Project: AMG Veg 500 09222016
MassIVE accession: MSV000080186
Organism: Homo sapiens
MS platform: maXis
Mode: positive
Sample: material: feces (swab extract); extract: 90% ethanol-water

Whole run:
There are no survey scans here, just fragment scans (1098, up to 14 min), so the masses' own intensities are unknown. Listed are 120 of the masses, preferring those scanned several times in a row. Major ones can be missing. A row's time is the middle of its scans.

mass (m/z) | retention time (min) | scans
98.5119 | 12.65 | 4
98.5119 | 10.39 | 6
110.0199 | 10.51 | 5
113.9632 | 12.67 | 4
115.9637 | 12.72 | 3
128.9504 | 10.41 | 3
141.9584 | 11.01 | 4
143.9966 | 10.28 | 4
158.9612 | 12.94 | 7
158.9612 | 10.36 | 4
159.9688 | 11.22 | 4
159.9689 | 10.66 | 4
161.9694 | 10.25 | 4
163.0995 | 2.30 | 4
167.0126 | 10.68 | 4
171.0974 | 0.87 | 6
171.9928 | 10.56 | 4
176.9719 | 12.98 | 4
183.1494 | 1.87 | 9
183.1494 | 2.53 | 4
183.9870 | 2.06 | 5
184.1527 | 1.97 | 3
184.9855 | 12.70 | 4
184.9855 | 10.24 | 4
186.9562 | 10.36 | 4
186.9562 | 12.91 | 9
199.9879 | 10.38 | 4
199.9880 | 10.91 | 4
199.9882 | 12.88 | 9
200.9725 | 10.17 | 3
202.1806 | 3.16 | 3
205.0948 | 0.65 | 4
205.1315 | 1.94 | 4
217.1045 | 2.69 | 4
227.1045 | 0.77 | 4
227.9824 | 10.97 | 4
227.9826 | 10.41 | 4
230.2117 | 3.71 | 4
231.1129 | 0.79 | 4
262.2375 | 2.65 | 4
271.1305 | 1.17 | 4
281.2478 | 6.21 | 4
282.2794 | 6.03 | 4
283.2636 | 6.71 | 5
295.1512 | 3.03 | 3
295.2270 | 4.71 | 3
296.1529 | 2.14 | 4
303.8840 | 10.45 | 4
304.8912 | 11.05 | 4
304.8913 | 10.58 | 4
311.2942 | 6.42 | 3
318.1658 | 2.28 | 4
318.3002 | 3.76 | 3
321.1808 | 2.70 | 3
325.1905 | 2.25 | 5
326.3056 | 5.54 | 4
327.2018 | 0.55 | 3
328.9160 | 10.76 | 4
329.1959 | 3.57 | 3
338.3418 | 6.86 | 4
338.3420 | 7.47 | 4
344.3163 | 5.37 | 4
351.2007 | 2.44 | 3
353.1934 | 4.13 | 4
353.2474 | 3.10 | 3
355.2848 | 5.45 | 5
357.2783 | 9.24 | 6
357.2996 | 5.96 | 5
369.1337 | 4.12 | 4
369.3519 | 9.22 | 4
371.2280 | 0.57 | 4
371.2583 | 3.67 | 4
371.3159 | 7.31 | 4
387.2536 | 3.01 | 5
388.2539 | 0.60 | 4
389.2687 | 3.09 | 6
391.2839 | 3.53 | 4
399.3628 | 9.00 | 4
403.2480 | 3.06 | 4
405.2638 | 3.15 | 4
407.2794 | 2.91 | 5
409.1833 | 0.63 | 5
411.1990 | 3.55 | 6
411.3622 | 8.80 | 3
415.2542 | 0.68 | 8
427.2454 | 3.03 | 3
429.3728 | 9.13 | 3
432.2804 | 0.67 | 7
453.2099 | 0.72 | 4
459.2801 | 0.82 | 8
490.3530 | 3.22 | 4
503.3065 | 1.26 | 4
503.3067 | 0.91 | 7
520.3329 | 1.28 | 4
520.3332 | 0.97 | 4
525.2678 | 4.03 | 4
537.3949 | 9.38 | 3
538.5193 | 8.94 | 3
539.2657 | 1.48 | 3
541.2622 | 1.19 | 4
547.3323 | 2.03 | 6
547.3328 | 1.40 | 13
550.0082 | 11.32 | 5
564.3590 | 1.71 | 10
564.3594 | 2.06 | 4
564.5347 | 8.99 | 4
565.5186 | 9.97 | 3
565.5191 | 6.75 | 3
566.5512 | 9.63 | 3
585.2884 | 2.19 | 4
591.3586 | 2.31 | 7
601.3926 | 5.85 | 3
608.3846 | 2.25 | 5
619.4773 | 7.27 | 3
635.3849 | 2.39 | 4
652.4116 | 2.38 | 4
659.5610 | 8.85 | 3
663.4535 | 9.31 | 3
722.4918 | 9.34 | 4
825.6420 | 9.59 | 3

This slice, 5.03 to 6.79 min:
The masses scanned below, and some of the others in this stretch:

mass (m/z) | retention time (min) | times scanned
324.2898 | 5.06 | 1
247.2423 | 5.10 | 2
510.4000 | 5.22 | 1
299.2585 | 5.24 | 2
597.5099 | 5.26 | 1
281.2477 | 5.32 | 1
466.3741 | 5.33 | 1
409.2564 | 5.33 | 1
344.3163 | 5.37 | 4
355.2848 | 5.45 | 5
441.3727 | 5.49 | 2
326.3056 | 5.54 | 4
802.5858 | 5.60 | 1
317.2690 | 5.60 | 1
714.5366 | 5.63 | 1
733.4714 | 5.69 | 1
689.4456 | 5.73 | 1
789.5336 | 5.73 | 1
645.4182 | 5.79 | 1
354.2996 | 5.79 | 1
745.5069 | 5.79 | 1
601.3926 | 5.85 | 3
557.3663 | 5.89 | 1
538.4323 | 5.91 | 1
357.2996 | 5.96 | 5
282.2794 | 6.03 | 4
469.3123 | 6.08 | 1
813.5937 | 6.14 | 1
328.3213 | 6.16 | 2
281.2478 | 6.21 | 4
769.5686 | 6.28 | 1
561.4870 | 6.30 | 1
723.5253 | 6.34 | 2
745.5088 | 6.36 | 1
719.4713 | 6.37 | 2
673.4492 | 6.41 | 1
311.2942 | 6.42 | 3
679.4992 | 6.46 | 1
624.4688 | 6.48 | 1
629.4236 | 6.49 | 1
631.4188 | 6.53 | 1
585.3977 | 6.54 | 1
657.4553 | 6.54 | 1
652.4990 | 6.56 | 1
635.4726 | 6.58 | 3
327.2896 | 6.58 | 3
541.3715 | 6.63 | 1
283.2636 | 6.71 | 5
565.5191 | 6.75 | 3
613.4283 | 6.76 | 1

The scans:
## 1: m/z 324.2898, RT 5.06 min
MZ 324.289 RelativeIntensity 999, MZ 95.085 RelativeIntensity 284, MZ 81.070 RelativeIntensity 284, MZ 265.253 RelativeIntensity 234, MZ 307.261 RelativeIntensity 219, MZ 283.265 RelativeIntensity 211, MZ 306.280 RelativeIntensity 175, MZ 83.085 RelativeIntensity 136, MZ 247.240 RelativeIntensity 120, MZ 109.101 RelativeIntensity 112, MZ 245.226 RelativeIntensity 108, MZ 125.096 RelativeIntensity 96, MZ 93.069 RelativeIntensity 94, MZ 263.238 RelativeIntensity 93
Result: The ion is C20H38NO2+.
Peak assignments: m/z 81.070 C6H9+; m/z 83.085 C6H11+; m/z 93.069 C7H9+; m/z 95.085 C7H11+; m/z 109.101 C8H13+; m/z 125.096 C8H13O+; m/z 245.226 C18H29+; m/z 263.238 C18H31O+ loss of C2H7NO; m/z 265.253 C18H33O+ loss of C2H5NO; m/z 306.280 C20H36NO+ loss of H2O; m/z 307.261 C20H35O2+ loss of NH3; m/z 324.289 C20H38NO2+ precursor

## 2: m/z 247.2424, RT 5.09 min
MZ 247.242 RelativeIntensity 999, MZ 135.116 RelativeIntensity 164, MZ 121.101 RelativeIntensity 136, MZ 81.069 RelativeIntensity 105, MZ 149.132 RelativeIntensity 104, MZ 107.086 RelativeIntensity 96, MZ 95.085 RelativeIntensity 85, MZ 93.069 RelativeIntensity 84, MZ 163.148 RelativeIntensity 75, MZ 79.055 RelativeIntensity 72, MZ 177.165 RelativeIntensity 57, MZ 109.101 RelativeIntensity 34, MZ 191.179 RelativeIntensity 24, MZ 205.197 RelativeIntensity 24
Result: The ion is C18H31+.
Peak assignments: m/z 93.069 C7H9+; m/z 95.085 C7H11+; m/z 107.086 C8H11+; m/z 109.101 C8H13+; m/z 121.101 C9H13+; m/z 135.116 C10H15+; m/z 149.132 C11H17+ loss of C7H14; m/z 163.148 C12H19+ loss of C6H12; m/z 191.179 C14H23+ loss of C4H8; m/z 247.242 C18H31+ precursor

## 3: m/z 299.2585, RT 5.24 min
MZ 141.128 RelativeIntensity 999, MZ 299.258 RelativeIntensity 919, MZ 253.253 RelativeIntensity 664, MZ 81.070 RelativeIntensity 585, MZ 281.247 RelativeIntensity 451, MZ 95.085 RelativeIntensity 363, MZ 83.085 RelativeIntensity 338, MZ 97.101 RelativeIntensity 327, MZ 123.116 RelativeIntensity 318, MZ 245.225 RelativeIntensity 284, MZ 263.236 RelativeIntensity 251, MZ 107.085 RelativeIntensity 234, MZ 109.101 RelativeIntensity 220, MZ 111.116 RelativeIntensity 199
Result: The ion is C18H35O3+.
Peak assignments: m/z 81.070 C6H9+; m/z 83.085 C6H11+; m/z 95.085 C7H11+; m/z 97.101 C7H13+; m/z 107.085 C8H11+; m/z 109.101 C8H13+; m/z 111.116 C8H15+; m/z 123.116 C9H15+; m/z 141.128 C9H17O+; m/z 245.225 C18H29+ loss of 3 H2O; m/z 253.253 C17H33O+ loss of CH2O2; m/z 263.236 C18H31O+ loss of 2 H2O; m/z 281.247 C18H33O2+ loss of H2O; m/z 299.258 C18H35O3+ precursor

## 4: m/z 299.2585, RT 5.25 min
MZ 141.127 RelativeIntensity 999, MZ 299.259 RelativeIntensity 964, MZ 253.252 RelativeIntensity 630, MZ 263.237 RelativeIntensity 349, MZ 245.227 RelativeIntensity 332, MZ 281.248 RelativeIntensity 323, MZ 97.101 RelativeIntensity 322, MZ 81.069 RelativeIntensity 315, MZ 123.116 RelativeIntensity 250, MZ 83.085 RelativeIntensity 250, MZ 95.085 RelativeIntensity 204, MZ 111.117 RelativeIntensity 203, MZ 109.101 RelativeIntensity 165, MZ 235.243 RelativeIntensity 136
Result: The ion is C18H35O3+.
Peak assignments: m/z 81.069 C6H9+; m/z 83.085 C6H11+; m/z 95.085 C7H11+; m/z 97.101 C7H13+; m/z 109.101 C8H13+; m/z 111.117 C8H15+; m/z 123.116 C9H15+; m/z 141.127 C9H17O+; m/z 235.243 C17H31+ loss of CH2O2 + H2O; m/z 245.227 C18H29+ loss of 3 H2O; m/z 253.252 C17H33O+ loss of CH2O2; m/z 263.237 C18H31O+ loss of 2 H2O; m/z 281.248 C18H33O2+ loss of H2O; m/z 299.259 C18H35O3+ precursor

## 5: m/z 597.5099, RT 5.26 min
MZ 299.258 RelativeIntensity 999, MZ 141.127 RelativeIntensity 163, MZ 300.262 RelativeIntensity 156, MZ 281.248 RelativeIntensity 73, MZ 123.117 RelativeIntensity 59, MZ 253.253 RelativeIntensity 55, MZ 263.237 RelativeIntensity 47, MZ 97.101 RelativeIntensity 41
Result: The ion is C36H69O6+.
Peak assignments: m/z 97.101 C7H13+; m/z 123.117 C9H15+; m/z 141.127 C9H17O+; m/z 253.253 C17H33O+; m/z 263.237 C18H31O+; m/z 281.248 C18H33O2+; m/z 299.258 C18H35O3+

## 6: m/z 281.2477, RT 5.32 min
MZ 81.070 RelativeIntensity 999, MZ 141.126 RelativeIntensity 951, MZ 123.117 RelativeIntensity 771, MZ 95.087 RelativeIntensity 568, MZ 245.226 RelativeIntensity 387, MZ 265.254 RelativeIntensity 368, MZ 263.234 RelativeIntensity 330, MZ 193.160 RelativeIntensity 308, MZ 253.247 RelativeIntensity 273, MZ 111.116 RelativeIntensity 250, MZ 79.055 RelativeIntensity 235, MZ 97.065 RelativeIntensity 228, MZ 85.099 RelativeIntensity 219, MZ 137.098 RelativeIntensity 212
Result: The ion is C18H33O2+.

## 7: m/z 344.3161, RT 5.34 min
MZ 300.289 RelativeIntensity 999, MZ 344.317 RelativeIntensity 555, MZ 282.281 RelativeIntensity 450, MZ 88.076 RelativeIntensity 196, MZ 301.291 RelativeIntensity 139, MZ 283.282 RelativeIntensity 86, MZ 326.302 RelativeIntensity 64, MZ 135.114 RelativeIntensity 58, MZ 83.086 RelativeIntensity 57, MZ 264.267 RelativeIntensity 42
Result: Ion formula probably C20H42NO3+. Another ion of the same compound would help confirm this.
Peak assignments: m/z 83.086 C6H11+; m/z 88.076 C4H10NO+; m/z 264.267 C18H34N+; m/z 300.289 C18H38NO2+ loss of C2H4O; m/z 344.317 C20H42NO3+ precursor

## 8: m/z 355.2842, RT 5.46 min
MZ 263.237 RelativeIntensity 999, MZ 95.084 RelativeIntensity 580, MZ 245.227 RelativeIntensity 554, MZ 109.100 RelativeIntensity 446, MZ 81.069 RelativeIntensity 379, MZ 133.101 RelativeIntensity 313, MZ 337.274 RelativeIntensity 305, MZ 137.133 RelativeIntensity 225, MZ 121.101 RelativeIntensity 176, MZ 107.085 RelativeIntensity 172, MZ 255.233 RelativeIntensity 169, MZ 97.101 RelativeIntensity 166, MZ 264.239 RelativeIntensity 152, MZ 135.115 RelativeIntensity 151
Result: Ion C21H39O4+, likely [M+H]+ of C21H38O4; structure open.
Peak assignments: m/z 95.084 C7H11+; m/z 97.101 C7H13+; m/z 107.085 C8H11+; m/z 109.100 C8H13+; m/z 121.101 C9H13+; m/z 133.101 C10H13+; m/z 137.133 C10H17+; m/z 245.227 C18H29+; m/z 255.233 C16H31O2+; m/z 263.237 C18H31O+ loss of C3H8O3; m/z 337.274 C21H37O3+ loss of H2O

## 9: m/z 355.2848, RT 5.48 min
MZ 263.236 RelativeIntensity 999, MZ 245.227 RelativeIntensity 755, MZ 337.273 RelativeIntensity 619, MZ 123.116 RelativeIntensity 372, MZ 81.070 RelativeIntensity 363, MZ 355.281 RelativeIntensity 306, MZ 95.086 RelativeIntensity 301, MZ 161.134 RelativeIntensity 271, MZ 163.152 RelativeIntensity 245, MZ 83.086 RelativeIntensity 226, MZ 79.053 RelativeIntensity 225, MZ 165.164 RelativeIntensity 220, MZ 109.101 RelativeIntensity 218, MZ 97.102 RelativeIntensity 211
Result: Level 3: C21H38O4 | [M+H]+ | MG 18:2 or isomer. The chain is known only by its carbons and double bonds.
Peak assignments: m/z 79.053 C6H7+; m/z 81.070 C6H9+; m/z 83.086 C6H11+; m/z 95.086 C7H11+; m/z 97.102 C7H13+; m/z 109.101 C8H13+; m/z 123.116 C9H15+; m/z 165.164 C12H21+; m/z 245.227 C18H29+; m/z 263.236 C18H31O+ loss of C3H8O3; m/z 337.273 C21H37O3+ loss of H2O; m/z 355.281 C21H39O4+ precursor

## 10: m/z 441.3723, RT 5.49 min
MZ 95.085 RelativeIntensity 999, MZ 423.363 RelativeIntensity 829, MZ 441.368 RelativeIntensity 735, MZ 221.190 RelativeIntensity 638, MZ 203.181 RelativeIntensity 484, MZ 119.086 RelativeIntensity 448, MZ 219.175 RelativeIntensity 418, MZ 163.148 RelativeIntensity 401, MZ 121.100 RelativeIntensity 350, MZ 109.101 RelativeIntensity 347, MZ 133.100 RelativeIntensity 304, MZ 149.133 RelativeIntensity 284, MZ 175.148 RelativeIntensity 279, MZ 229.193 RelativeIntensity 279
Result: The ion at 221.190 would be the monomer if this is a proton-bound dimer. Precursor loses H2O to 423.363. Small ions: 163.148 C12H19+, 149.133 C11H17+, 119.086 C9H11+, 109.101 C8H13+. No formula scored well. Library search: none.

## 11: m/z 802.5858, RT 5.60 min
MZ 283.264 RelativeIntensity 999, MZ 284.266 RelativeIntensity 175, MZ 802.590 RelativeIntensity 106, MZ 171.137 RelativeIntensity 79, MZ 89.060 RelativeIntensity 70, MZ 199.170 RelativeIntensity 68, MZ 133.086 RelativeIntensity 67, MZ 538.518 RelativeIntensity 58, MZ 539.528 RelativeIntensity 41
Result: [M+NH4]+ of C40H80O14; probably CCCCCCCCCCCCCCCC(=O)OCCOCCOCCOCCOCCOCCOCCOCCOCCOCCOCCOCCO or a near isomer. Class: Fatty Acyls.
Peak assignments: m/z 89.060 C4H9O2+; m/z 133.086 C6H13O3+; m/z 171.137 C10H19O2+; m/z 199.170 C12H23O2+; m/z 283.264 C18H35O2+; m/z 802.590 C40H84NO14+ precursor

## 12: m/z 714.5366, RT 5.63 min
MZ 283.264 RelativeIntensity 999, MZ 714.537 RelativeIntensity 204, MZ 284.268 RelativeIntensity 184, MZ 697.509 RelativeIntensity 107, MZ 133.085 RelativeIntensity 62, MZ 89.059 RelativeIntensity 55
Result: [M+NH4]+ of C36H72O12; probably CCCCCCCCCCCCCCCC(=O)OCCOCCOCCOCCOCCOCCOCCOCCOCCOCCO or a near isomer.
Peak assignments: m/z 89.059 C4H9O2+; m/z 133.085 C6H13O3+; m/z 283.264 C18H35O2+; m/z 697.509 C36H73O12+ loss of NH3; m/z 714.537 C36H76NO12+ precursor

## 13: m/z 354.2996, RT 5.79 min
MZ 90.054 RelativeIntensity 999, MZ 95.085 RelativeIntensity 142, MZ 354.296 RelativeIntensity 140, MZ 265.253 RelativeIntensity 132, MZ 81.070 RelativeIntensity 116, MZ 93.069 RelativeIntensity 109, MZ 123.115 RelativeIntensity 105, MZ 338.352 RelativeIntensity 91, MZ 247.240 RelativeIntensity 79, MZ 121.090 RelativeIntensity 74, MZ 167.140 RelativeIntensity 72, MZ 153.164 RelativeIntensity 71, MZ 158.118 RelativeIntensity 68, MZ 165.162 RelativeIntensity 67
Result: Ion C21H40NO3+, likely [M+H]+ of C21H39NO3; structure open.
Peak assignments: m/z 81.070 C6H9+; m/z 90.054 C3H8NO2+; m/z 93.069 C7H9+; m/z 95.085 C7H11+; m/z 153.164 C11H21+; m/z 158.118 C8H16NO2+; m/z 265.253 C18H33O+ loss of C3H7NO2; m/z 354.296 C21H40NO3+ precursor

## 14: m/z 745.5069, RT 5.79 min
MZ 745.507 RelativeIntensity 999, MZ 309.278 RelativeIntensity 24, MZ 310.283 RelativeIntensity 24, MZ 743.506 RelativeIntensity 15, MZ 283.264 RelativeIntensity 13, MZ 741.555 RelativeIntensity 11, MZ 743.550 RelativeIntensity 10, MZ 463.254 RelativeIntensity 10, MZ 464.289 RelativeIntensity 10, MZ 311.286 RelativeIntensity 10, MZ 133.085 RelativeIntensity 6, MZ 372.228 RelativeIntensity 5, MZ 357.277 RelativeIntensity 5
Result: The ion is C38H74NaO12+. Another ion of the same compound would help confirm this.

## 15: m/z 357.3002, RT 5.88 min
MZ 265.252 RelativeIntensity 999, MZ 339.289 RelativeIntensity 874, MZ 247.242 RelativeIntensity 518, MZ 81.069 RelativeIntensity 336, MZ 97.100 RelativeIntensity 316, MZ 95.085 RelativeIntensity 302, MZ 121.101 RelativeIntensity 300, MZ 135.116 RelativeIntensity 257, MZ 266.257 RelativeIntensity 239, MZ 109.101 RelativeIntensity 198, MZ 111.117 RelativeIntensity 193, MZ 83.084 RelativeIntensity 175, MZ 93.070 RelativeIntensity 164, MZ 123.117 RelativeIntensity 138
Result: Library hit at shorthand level: MG 18:1 | C21H40O4 | [M+H]+. The chain is known only by its carbons and double bonds.
Peak assignments: m/z 81.069 C6H9+; m/z 93.070 C7H9+; m/z 95.085 C7H11+; m/z 109.101 C8H13+; m/z 111.117 C8H15+; m/z 121.101 C9H13+; m/z 123.117 C9H15+; m/z 135.116 C10H15+; m/z 247.242 C18H31+; m/z 265.252 C18H33O+ loss of C3H8O3; m/z 339.289 C21H39O3+ loss of H2O

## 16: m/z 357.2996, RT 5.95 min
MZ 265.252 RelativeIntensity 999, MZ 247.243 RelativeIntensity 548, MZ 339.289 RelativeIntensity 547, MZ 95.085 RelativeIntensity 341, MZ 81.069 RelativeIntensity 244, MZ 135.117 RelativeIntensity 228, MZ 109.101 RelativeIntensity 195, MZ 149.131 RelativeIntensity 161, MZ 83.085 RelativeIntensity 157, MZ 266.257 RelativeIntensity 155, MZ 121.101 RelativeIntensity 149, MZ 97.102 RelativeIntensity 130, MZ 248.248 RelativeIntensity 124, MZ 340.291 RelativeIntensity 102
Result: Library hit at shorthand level: MG 18:1 | C21H40O4 | [M+H]+. The chain is known only by its carbons and double bonds.
Peak assignments: m/z 81.069 C6H9+; m/z 83.085 C6H11+; m/z 95.085 C7H11+; m/z 97.102 C7H13+; m/z 109.101 C8H13+; m/z 121.101 C9H13+; m/z 135.117 C10H15+; m/z 265.252 C18H33O+ loss of C3H8O3; m/z 339.289 C21H39O3+ loss of H2O

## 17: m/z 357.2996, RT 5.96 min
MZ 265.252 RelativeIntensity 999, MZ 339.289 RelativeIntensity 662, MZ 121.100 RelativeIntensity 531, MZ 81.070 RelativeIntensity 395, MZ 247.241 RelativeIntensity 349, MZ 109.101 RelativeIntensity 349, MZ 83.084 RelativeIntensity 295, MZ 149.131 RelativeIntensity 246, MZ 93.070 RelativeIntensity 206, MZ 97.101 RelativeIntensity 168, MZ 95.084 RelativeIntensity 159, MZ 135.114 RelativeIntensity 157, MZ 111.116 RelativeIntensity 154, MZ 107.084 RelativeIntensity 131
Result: Lipid MG 18:1 (C21H40O4, [M+H]+), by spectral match. The chain is known only by its carbons and double bonds.
Peak assignments: m/z 81.070 C6H9+; m/z 93.070 C7H9+; m/z 97.101 C7H13+; m/z 109.101 C8H13+; m/z 247.241 C18H31+; m/z 265.252 C18H33O+ loss of C3H8O3; m/z 339.289 C21H39O3+ loss of H2O

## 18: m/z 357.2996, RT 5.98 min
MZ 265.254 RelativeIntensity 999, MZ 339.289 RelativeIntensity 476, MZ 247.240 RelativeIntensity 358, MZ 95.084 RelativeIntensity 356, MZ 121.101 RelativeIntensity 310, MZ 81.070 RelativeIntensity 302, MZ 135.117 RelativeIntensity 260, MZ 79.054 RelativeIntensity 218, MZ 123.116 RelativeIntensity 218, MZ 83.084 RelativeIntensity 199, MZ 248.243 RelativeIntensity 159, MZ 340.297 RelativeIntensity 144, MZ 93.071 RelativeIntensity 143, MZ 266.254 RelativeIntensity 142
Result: The ion is C21H41O4+. This scan alone may not settle the call.

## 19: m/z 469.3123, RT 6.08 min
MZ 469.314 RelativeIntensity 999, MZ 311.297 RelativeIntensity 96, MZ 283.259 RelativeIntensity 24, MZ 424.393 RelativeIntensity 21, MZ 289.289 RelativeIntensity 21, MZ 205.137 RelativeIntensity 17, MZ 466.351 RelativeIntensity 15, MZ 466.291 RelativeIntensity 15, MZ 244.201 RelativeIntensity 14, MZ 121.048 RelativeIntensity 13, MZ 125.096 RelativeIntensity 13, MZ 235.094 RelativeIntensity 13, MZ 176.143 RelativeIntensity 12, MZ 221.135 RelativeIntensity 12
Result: No formula scored well. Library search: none.

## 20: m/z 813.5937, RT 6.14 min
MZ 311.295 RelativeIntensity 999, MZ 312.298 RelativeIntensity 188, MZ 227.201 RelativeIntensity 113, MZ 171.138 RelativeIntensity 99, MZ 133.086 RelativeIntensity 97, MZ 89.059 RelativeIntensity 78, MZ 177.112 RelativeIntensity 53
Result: Tentatively CCCCCCCCCCCCCCCCCC(=O)OCCOCCOCCOCCOCCOCCOCCOCCOCCOCCOCCOCCO or a related isomer (C42H84O14, [M+H]+).
Peak assignments: m/z 89.059 C4H9O2+; m/z 133.086 C6H13O3+; m/z 171.138 C10H19O2+; m/z 177.112 C8H17O4+; m/z 227.201 C14H27O2+; m/z 311.295 C20H39O2+

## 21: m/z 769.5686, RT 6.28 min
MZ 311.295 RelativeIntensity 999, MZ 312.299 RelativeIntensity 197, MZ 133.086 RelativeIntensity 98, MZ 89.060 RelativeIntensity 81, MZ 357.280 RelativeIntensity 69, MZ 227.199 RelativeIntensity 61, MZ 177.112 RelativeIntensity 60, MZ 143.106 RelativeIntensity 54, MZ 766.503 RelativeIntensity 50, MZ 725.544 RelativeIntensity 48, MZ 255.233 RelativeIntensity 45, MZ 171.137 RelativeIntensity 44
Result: Tentatively CCCCCCCCCCCCCCCCCC(=O)OCCOCCOCCOCCOCCOCCOCCOCCOCCOCCOCCO or a related isomer (C40H80O13, [M+H]+).
Peak assignments: m/z 89.060 C4H9O2+; m/z 133.086 C6H13O3+; m/z 143.106 C8H15O2+; m/z 177.112 C8H17O4+; m/z 227.199 C14H27O2+; m/z 311.295 C20H39O2+; m/z 357.280 C24H37O2+; m/z 725.544 C38H77O12+ loss of C2H4O

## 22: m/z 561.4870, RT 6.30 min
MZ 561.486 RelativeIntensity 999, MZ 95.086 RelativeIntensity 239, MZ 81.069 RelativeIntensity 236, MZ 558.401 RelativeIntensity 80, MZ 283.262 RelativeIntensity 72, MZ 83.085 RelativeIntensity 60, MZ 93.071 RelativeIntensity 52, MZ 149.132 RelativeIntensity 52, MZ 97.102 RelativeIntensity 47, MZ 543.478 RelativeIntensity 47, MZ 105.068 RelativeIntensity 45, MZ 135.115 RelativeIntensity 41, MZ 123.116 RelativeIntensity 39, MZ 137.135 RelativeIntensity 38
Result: The ion is C36H65O4+.
Peak assignments: m/z 81.069 C6H9+; m/z 83.085 C6H11+; m/z 93.071 C7H9+; m/z 95.086 C7H11+; m/z 97.102 C7H13+; m/z 123.116 C9H15+; m/z 149.132 C11H17+; m/z 283.262 C18H35O2+; m/z 543.478 C36H63O3+ loss of H2O; m/z 561.486 C36H65O4+ precursor

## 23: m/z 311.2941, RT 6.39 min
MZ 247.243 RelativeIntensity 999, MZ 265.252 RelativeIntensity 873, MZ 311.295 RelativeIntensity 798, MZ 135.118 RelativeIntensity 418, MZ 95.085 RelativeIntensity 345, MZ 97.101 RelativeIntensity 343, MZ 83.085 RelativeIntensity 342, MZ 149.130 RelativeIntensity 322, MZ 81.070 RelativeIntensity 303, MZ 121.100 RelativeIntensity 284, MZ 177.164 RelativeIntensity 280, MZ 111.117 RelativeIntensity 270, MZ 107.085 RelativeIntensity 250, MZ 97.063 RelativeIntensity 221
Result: The ion is C20H39O2+.
Peak assignments: m/z 81.070 C6H9+; m/z 83.085 C6H11+; m/z 95.085 C7H11+; m/z 97.101 C7H13+; m/z 107.085 C8H11+; m/z 111.117 C8H15+; m/z 121.100 C9H13+; m/z 135.118 C10H15+; m/z 247.243 C18H31+; m/z 265.252 C18H33O+ loss of C2H6O; m/z 311.295 C20H39O2+ precursor

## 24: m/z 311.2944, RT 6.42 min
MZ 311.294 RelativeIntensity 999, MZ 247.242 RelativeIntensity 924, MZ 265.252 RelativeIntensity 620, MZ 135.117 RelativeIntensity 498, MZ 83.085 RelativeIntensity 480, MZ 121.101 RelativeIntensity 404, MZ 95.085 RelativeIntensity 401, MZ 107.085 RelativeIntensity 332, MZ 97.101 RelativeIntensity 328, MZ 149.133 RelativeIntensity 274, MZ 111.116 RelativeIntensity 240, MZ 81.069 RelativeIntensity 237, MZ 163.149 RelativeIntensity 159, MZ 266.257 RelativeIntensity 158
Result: Ion C20H39O2+, likely [M+H]+ of C20H38O2; structure open.
Peak assignments: m/z 81.069 C6H9+; m/z 83.085 C6H11+; m/z 95.085 C7H11+; m/z 97.101 C7H13+; m/z 107.085 C8H11+; m/z 111.116 C8H15+; m/z 121.101 C9H13+; m/z 135.117 C10H15+; m/z 163.149 C12H19+; m/z 247.242 C18H31+; m/z 265.252 C18H33O+ loss of C2H6O; m/z 311.294 C20H39O2+ precursor

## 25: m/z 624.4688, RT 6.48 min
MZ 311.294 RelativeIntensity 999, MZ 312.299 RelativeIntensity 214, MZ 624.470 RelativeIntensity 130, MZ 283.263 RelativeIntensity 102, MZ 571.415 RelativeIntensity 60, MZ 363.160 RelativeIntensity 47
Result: Ion C32H66NO10+, likely [M+NH4]+ of C32H62O10; structure open.
Peak assignments: m/z 283.263 C18H35O2+; m/z 311.294 C20H39O2+; m/z 624.470 C32H66NO10+ precursor

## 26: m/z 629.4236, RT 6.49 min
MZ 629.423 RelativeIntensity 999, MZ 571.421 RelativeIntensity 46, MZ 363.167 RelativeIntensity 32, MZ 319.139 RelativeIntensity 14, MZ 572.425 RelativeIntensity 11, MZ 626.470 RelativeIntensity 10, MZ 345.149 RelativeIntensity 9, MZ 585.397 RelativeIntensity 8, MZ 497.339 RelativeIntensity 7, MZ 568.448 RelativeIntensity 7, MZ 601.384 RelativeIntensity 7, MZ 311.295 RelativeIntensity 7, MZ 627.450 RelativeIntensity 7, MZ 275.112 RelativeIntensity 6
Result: Elutes with scan 25, and the two masses fit one molecule, C32H62O10, as [M+NH4]+ there and [M+Na]+ here. Tentatively CCCCCCCCCCCCCCCCCC(=O)OCCOCCOCCOCCOCCOCCOCC(=O)O or a related isomer (C32H62O10, [M+Na]+).

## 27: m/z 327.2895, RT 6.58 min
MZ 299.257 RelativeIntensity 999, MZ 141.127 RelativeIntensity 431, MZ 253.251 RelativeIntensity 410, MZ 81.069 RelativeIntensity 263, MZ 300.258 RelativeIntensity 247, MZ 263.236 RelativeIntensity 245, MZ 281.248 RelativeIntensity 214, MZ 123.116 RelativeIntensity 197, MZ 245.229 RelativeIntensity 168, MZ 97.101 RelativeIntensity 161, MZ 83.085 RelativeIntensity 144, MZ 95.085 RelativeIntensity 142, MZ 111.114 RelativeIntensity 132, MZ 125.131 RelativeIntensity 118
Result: Ion C20H39O3+, likely [M+H]+ of C20H38O3; structure open.
Peak assignments: m/z 81.069 C6H9+; m/z 83.085 C6H11+; m/z 95.085 C7H11+; m/z 97.101 C7H13+; m/z 141.127 C9H17O+; m/z 263.236 C18H31O+; m/z 281.248 C18H33O2+ loss of C2H6O; m/z 299.257 C18H35O3+ loss of C2H4
Structure candidates for C20H38O3 [M+H]+, most likely first: 25% ethyl 10-oxooctadecanoate, CCCCCCCCC(=O)CCCCCCCCC(=O)OCC; 75% other

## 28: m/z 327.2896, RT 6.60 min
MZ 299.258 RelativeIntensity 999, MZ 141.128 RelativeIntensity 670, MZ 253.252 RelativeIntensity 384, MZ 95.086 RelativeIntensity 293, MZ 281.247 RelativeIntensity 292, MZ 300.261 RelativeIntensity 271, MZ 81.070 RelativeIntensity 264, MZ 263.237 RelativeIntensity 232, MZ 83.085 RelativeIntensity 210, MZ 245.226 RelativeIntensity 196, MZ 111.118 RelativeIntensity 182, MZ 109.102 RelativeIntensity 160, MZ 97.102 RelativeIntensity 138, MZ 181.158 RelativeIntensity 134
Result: Ion C20H39O3+, likely [M+H]+ of C20H38O3; structure open.
Peak assignments: m/z 81.070 C6H9+; m/z 83.085 C6H11+; m/z 95.086 C7H11+; m/z 109.102 C8H13+; m/z 141.128 C9H17O+; m/z 181.158 C12H21O+; m/z 245.226 C18H29+; m/z 253.252 C17H33O+ loss of C3H6O2; m/z 263.237 C18H31O+; m/z 281.247 C18H33O2+ loss of C2H6O; m/z 299.258 C18H35O3+ loss of C2H4
Structure candidates for C20H38O3 [M+H]+, most likely first: 25% ethyl 10-oxooctadecanoate, CCCCCCCCC(=O)CCCCCCCCC(=O)OCC; 75% other

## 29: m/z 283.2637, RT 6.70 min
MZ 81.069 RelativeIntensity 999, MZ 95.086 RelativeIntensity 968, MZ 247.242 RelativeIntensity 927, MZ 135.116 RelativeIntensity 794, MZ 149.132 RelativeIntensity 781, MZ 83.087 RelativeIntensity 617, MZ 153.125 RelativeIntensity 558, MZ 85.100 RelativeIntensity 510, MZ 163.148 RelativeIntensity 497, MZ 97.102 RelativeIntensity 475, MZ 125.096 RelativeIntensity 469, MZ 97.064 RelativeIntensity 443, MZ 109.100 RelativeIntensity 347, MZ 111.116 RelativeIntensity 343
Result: The ion is C18H35O2+. May be an in-source fragment.
Peak assignments: m/z 81.069 C6H9+; m/z 95.086 C7H11+; m/z 97.064 C6H9O+; m/z 97.102 C7H13+; m/z 109.100 C8H13+; m/z 125.096 C8H13O+; m/z 135.116 C10H15+; m/z 149.132 C11H17+; m/z 247.242 C18H31+ loss of 2 H2O

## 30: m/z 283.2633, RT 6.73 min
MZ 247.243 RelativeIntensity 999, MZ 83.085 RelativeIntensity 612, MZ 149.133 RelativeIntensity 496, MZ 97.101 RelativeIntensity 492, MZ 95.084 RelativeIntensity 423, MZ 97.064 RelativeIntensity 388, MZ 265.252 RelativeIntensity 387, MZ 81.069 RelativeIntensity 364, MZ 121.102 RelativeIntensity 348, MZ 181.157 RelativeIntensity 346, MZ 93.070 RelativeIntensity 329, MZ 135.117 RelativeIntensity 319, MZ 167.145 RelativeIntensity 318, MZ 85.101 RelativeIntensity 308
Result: The ion is C18H35O2+. May be an in-source fragment.
Peak assignments: m/z 81.069 C6H9+; m/z 83.085 C6H11+; m/z 85.101 C6H13+; m/z 93.070 C7H9+; m/z 97.101 C7H13+; m/z 121.102 C9H13+; m/z 135.117 C10H15+; m/z 149.133 C11H17+; m/z 247.243 C18H31+ loss of 2 H2O; m/z 265.252 C18H33O+ loss of H2O

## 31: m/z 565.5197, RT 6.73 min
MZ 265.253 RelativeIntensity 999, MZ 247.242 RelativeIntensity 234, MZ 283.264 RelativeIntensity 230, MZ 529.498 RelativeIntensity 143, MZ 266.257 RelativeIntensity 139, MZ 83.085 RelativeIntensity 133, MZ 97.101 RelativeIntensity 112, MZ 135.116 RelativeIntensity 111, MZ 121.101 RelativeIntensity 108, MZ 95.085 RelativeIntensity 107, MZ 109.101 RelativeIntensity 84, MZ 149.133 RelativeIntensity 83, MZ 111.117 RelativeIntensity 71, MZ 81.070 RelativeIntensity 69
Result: The ion is C36H69O4+.
Peak assignments: m/z 81.070 C6H9+; m/z 83.085 C6H11+; m/z 95.085 C7H11+; m/z 97.101 C7H13+; m/z 109.101 C8H13+; m/z 111.117 C8H15+; m/z 121.101 C9H13+; m/z 135.116 C10H15+; m/z 149.133 C11H17+; m/z 247.242 C18H31+; m/z 265.253 C18H33O+; m/z 283.264 C18H35O2+; m/z 529.498 C36H65O2+ loss of 2 H2O

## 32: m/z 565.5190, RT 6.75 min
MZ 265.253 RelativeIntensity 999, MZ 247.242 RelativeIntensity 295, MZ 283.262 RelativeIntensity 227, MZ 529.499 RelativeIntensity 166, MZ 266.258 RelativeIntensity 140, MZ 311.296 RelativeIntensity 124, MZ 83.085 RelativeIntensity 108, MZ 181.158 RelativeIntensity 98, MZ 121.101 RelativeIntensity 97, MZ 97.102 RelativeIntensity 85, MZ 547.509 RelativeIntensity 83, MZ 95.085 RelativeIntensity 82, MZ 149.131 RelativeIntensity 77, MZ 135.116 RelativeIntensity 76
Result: The ion is C36H69O4+. Class: Fatty Acyls.
Peak assignments: m/z 83.085 C6H11+; m/z 95.085 C7H11+; m/z 97.102 C7H13+; m/z 121.101 C9H13+; m/z 135.116 C10H15+; m/z 181.158 C12H21O+; m/z 247.242 C18H31+; m/z 265.253 C18H33O+; m/z 283.262 C18H35O2+; m/z 529.499 C36H65O2+ loss of 2 H2O; m/z 547.509 C36H67O3+ loss of H2O

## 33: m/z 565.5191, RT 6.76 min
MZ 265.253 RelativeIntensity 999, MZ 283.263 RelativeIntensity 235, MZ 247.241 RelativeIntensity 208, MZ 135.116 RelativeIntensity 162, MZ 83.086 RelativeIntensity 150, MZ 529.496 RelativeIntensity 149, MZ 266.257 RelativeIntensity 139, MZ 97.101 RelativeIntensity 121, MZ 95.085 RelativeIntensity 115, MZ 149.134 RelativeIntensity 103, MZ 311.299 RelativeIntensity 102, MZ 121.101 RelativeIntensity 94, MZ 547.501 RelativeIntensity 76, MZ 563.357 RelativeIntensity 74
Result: The ion is C36H69O4+.
Peak assignments: m/z 83.086 C6H11+; m/z 95.085 C7H11+; m/z 97.101 C7H13+; m/z 121.101 C9H13+; m/z 135.116 C10H15+; m/z 247.241 C18H31+; m/z 265.253 C18H33O+; m/z 283.263 C18H35O2+; m/z 529.496 C36H65O2+ loss of 2 H2O

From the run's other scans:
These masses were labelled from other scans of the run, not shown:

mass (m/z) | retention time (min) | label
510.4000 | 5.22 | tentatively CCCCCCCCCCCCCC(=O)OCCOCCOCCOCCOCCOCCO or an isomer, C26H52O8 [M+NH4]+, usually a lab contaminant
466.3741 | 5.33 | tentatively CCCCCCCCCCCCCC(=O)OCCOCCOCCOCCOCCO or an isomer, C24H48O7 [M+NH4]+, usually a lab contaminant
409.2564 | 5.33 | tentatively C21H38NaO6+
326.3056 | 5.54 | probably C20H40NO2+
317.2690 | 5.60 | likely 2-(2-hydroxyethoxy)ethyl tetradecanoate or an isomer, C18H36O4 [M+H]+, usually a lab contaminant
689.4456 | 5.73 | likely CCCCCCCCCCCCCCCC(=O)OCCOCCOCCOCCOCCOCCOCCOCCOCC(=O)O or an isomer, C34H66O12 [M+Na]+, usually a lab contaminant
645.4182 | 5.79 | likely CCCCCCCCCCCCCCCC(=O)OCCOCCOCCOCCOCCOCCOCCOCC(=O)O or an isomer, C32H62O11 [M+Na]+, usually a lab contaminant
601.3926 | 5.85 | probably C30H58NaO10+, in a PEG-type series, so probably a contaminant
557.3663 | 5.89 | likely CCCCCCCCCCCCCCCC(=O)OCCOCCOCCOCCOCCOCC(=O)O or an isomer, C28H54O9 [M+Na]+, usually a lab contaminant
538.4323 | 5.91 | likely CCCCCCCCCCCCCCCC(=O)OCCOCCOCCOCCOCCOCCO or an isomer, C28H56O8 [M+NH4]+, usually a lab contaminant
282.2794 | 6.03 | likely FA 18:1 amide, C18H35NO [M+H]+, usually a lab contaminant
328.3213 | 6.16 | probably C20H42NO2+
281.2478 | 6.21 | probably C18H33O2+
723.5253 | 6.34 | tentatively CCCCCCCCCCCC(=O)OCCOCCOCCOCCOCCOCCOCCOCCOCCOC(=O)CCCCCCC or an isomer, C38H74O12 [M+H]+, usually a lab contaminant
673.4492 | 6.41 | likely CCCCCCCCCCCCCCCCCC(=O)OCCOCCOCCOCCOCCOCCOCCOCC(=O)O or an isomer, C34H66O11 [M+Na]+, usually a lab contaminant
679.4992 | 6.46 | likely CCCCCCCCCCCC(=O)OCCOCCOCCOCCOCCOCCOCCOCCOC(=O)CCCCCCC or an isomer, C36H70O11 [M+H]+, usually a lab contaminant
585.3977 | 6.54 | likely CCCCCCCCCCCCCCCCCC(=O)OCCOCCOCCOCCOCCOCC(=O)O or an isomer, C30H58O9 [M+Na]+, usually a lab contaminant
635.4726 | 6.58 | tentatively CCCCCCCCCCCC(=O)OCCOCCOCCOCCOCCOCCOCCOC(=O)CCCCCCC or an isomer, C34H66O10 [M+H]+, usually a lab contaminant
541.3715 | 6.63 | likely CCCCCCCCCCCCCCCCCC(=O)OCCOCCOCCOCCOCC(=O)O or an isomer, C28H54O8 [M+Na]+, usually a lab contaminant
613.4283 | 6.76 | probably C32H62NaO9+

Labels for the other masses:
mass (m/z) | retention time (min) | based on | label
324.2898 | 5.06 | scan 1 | C20H38NO2+
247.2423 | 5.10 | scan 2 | C18H31+
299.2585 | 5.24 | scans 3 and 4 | C18H35O3+
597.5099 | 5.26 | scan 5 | C36H69O6+
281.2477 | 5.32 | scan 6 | probably C18H33O2+
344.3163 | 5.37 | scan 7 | tentatively C20H42NO3+
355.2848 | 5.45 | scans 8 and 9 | tentatively MG 18:2 or an isomer, C21H38O4 [M+H]+
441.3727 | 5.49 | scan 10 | no label
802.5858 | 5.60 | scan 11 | likely CCCCCCCCCCCCCCCC(=O)OCCOCCOCCOCCOCCOCCOCCOCCOCCOCCOCCOCCO or an isomer, C40H80O14 [M+NH4]+, usually a lab contaminant
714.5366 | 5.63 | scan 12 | likely CCCCCCCCCCCCCCCC(=O)OCCOCCOCCOCCOCCOCCOCCOCCOCCOCCO or an isomer, C36H72O12 [M+NH4]+, usually a lab contaminant
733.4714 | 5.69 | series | likely an ethoxylated polymer, one of a series 44.026 Da apart in neutral mass
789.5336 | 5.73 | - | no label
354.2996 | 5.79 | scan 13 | probably C21H39NO3 [M+H]+
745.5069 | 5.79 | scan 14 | probably C38H74NaO12+
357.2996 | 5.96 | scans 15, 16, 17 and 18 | putatively MG 18:1, C21H40O4 [M+H]+
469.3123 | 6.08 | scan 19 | no label
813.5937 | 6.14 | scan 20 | tentatively CCCCCCCCCCCCCCCCCC(=O)OCCOCCOCCOCCOCCOCCOCCOCCOCCOCCOCCOCCO or an isomer, C42H84O14 [M+H]+, usually a lab contaminant
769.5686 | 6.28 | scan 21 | tentatively CCCCCCCCCCCCCCCCCC(=O)OCCOCCOCCOCCOCCOCCOCCOCCOCCOCCOCCO or an isomer, C40H80O13 [M+H]+, usually a lab contaminant
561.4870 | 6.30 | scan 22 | C36H65O4+
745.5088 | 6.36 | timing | probably [M+Na]+ of the molecule that gives 723.5253 (C38H74O12), usually a lab contaminant
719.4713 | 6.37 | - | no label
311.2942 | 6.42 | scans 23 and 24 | probably C20H38O2 [M+H]+
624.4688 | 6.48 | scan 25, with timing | probably [M+NH4]+ of the molecule that gives 629.4236 (C32H62O10), usually a lab contaminant
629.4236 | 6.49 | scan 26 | tentatively CCCCCCCCCCCCCCCCCC(=O)OCCOCCOCCOCCOCCOCCOCC(=O)O or an isomer, C32H62O10 [M+Na]+, usually a lab contaminant
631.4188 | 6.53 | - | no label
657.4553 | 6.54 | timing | probably [M+Na]+ of the molecule that gives 635.4726 (C34H66O10), usually a lab contaminant
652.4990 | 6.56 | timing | probably [M+NH4]+ of the molecule that gives 635.4726 (C34H66O10), usually a lab contaminant
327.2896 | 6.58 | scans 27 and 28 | probably C20H38O3 [M+H]+
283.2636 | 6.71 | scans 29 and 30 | C18H35O2+
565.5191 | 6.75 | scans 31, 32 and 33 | C36H69O4+

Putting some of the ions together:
- At 6.34 min, 2 masses probably come from one molecule, tentatively CCCCCCCCCCCC(=O)OCCOCCOCCOCCOCCOCCOCCOCCOCCOC(=O)CCCCCCC or an isomer (C38H74O12), usually a lab contaminant: 723.5253 [M+H]+ and 745.5088 [M+Na]+.
- At 6.49 min, 2 masses probably come from one molecule, tentatively CCCCCCCCCCCCCCCCCC(=O)OCCOCCOCCOCCOCCOCCOCC(=O)O or an isomer (C32H62O10), usually a lab contaminant: 629.4236 [M+Na]+ and 624.4688 [M+NH4]+.
- At 6.58 min, 3 masses probably come from one molecule, tentatively CCCCCCCCCCCC(=O)OCCOCCOCCOCCOCCOCCOCCOC(=O)CCCCCCC or an isomer (C34H66O10), usually a lab contaminant: 635.4726 [M+H]+, 657.4553 [M+Na]+ and 652.4990 [M+NH4]+.